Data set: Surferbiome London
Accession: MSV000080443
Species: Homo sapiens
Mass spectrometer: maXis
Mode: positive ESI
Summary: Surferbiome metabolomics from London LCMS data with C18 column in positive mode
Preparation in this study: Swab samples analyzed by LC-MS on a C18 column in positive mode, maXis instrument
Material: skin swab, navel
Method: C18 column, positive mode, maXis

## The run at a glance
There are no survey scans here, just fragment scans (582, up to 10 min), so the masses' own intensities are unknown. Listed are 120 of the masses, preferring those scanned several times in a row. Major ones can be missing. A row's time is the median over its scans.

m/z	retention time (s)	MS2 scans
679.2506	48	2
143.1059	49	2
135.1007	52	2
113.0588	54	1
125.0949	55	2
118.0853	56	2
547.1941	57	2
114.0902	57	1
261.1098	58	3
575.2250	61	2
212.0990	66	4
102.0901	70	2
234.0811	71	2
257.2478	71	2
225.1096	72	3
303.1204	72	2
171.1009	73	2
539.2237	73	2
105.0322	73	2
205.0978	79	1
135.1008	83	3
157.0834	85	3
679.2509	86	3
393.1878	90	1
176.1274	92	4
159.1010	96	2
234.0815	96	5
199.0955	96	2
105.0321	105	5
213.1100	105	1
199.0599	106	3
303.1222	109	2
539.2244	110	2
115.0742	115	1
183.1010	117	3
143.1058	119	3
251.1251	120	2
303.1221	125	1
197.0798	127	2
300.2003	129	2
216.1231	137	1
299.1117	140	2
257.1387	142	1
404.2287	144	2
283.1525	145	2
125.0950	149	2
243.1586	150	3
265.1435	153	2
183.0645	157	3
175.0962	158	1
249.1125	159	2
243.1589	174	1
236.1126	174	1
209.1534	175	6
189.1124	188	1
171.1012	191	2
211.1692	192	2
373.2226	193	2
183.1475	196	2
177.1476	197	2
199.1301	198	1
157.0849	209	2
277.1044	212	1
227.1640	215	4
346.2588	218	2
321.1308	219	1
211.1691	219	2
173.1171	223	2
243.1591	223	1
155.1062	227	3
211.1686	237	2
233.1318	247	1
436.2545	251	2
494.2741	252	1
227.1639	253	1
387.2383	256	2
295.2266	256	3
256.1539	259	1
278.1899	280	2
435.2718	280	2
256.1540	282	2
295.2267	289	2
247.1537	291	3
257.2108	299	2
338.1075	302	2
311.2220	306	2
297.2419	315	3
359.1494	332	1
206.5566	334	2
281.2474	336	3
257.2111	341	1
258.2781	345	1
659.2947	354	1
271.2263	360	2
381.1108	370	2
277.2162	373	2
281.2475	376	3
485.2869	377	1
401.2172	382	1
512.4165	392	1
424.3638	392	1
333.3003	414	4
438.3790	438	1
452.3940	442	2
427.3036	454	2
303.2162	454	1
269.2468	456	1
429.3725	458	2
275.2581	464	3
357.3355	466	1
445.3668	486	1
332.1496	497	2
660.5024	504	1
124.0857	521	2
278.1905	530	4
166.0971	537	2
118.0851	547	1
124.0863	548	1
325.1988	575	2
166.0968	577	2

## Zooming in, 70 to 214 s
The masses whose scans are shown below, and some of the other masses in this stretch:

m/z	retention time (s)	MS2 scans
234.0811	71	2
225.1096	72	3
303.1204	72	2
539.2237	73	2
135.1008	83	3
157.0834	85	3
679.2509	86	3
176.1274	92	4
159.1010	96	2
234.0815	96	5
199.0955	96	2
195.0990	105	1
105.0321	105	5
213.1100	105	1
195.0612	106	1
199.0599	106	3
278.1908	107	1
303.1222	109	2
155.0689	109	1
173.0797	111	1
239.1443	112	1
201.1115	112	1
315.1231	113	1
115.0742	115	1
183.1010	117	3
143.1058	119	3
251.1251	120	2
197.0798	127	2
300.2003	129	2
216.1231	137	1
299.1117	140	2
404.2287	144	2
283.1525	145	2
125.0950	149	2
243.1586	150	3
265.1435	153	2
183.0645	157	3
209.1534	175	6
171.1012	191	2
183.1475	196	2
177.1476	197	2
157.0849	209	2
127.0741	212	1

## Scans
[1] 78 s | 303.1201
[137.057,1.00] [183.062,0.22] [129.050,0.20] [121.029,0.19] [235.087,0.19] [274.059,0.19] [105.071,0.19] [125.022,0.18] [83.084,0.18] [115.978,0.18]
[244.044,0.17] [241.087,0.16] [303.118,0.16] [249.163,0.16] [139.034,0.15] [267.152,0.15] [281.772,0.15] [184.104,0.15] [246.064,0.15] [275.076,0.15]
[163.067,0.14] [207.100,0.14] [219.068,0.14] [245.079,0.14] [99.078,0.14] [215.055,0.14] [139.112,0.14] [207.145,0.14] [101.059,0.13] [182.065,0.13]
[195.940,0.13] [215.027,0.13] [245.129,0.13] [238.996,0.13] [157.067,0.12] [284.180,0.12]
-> Tentative composition C15H20NaO5+. Much of the strong signal is not assigned to this ion.

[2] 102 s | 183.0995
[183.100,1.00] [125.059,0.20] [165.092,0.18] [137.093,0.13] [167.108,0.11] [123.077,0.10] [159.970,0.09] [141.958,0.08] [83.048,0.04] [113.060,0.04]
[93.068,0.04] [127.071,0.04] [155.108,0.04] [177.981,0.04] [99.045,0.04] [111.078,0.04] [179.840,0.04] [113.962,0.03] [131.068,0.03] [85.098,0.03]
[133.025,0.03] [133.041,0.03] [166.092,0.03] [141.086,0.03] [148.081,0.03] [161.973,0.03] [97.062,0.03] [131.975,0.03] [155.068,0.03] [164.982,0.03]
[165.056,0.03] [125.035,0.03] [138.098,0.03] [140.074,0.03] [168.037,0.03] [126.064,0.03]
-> Neutral losses: C2H4 to 155.068, CH2O2 to 137.093, C2H4O2 to 123.077. Low-mass fragments fit 125.059 C7H9O2+, 113.060 C6H9O2+. No formula scored well. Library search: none.

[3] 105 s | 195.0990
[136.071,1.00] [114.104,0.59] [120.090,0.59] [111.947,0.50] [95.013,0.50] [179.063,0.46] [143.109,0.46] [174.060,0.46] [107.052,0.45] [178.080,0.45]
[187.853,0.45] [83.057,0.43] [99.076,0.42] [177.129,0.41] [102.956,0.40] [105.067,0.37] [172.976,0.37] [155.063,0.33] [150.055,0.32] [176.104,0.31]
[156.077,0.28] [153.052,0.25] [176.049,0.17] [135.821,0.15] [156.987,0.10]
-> Neutral losses: C3H6 to 153.052. No formula scored well. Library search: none.

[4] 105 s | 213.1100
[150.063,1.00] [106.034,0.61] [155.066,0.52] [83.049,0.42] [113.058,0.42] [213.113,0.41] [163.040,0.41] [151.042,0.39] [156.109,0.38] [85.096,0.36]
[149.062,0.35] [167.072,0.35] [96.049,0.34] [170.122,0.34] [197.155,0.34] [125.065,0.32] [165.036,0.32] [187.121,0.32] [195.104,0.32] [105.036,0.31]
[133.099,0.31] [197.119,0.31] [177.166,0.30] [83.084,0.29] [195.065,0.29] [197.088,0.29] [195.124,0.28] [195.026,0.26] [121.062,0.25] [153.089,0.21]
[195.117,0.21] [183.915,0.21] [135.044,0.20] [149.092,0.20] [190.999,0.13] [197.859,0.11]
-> Tentative composition C9H18NaO4+. This spectrum alone may not be enough to confirm it. Much of the strong signal is not assigned to this ion.

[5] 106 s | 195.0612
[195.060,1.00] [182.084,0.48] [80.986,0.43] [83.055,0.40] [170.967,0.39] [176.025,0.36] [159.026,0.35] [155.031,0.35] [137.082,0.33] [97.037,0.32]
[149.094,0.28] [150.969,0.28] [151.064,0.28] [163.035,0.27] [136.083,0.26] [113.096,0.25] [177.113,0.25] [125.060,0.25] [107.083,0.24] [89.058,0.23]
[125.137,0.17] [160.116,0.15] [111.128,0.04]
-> Neutral losses: CH4O to 163.035. Low-mass fragments fit 125.060 C7H9O2+, 89.058 C4H9O2+. No formula scored well. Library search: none.

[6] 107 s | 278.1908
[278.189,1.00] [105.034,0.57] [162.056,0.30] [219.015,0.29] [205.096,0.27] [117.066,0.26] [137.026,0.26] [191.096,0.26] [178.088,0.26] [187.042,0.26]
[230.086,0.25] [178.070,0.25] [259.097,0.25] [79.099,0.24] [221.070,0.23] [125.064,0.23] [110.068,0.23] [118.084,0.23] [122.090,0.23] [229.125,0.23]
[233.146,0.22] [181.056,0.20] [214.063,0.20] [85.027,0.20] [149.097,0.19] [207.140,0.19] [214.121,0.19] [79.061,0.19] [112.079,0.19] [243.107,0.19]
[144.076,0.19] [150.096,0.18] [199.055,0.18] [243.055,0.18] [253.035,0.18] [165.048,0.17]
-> Tentative composition C20H24N+. This scan alone may not settle the call. Much of the strong signal is not assigned to this ion.

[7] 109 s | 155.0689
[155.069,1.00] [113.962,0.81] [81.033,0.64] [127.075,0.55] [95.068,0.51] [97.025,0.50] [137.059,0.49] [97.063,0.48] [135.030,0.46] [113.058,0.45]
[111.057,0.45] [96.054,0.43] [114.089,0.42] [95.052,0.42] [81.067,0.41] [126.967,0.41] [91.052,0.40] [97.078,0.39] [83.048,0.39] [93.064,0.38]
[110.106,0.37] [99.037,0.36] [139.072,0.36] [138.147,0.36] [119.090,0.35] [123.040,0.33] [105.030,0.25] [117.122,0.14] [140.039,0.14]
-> Neutral losses: C2H2O to 113.058, CH2O2 + H2O to 91.052, C2H2O3 to 81.067. No formula scored well. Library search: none.

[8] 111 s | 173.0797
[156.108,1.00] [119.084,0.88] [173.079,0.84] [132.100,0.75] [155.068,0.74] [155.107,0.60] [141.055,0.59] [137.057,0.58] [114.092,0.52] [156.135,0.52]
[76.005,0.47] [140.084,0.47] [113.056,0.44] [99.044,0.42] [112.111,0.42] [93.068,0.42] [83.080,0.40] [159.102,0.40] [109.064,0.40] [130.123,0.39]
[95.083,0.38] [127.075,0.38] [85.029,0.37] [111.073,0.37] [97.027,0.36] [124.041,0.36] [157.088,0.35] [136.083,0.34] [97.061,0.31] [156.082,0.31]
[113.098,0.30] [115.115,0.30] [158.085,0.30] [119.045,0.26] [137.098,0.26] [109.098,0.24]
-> Neutral losses: H2O to 155.068, 2 H2O to 137.057, CH2O2 + H2O to 109.064. Low-mass fragments fit 141.055 C7H9O3+, 99.044 C5H7O2+, 85.029 C4H5O2+. No formula scored well. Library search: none.

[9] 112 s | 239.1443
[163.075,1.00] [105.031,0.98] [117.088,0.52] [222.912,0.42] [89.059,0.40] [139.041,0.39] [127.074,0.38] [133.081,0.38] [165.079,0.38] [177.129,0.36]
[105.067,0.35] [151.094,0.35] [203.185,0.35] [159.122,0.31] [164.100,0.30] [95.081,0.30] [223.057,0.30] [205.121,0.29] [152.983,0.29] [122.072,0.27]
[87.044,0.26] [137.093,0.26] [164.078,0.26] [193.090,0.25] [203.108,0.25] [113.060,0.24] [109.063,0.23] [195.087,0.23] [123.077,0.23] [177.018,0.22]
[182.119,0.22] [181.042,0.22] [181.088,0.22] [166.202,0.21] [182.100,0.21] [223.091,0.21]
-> No formula scored well. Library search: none.

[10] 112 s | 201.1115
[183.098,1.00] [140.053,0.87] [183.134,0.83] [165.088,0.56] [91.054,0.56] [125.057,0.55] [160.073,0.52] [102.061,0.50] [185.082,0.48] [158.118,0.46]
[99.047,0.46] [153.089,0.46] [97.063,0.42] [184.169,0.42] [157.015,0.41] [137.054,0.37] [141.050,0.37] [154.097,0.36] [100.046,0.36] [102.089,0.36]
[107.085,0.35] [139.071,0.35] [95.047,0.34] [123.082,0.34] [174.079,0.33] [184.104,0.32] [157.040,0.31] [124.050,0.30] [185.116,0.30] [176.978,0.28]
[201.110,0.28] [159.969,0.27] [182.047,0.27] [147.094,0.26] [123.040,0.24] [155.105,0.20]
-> Tentative composition C10H17O4+. This scan alone may not settle the call. Much of the strong signal is not assigned to this ion.

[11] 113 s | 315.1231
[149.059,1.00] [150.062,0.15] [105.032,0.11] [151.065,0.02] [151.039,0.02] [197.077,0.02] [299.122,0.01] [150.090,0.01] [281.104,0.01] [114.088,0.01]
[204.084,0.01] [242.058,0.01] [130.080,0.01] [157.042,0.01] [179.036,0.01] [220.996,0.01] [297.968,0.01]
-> Tentative composition C18H19O5+. Another ion of the same compound would help confirm this. Confidence 0.68.
Peaks:
149.059: C9H9O2+

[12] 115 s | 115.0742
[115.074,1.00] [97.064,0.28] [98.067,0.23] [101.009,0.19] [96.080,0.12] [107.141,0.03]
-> Neutral losses: H2O to 97.064. No formula scored well. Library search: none.

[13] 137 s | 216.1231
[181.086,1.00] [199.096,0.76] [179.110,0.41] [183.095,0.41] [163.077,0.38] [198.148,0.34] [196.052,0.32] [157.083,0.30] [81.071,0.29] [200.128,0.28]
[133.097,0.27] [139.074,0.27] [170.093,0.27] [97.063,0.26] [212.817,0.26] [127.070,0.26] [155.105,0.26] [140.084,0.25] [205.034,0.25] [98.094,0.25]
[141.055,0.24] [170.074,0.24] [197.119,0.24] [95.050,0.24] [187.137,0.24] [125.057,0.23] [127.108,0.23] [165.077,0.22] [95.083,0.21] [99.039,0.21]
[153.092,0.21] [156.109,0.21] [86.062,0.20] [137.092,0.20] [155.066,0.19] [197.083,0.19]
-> The ion is C10H18NO4+.

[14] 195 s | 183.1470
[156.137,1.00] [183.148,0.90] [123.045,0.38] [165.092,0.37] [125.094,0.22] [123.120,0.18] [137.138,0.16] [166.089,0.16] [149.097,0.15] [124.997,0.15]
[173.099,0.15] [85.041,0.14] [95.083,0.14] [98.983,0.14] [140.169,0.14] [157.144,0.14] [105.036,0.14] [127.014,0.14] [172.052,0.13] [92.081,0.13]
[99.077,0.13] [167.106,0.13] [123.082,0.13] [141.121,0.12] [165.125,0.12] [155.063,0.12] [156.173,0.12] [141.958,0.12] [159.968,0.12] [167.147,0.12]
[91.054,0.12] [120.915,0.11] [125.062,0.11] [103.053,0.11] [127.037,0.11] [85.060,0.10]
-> No formula scored well. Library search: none.

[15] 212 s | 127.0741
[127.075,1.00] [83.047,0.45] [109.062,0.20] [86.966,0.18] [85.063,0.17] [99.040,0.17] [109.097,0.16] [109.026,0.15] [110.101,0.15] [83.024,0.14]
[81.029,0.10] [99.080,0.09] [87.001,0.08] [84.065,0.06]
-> Neutral losses: H2O to 109.062, C2H2O to 85.063. Low-mass fragments fit 99.080 C6H11O+, 83.024 C3H3N2O+. No formula scored well. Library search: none.

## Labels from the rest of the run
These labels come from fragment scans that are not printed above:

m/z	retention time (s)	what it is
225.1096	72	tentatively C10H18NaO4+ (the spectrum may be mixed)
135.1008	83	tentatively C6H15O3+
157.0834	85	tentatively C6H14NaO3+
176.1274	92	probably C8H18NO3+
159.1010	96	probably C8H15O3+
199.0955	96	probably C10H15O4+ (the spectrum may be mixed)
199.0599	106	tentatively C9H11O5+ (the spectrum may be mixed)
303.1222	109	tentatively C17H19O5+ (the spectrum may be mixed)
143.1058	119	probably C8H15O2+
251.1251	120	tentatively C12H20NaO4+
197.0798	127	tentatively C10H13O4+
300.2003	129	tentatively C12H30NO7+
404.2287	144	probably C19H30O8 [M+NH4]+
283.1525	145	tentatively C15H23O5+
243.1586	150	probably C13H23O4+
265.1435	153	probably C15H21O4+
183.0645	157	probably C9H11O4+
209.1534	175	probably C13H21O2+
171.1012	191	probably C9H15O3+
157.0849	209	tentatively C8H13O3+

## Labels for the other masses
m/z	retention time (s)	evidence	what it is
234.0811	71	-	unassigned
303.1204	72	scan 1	tentatively C15H20NaO5+ (the spectrum may be mixed)
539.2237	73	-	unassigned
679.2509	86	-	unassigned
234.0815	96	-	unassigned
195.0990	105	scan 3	unassigned
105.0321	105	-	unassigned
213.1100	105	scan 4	tentatively C9H18NaO4+ (the spectrum may be mixed)
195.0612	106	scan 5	unassigned
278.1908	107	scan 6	tentatively C20H24N+ (the spectrum may be mixed)
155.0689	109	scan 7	unassigned
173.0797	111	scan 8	unassigned
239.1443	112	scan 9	unassigned
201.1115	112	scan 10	tentatively C10H17O4+ (the spectrum may be mixed)
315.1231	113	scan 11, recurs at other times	tentatively C18H19O5+ (perhaps background, or a peak's tail)
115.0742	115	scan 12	unassigned
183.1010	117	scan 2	unassigned
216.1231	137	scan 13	probably C10H18NO4+
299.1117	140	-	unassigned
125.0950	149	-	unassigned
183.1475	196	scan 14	unassigned
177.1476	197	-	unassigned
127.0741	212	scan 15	unassigned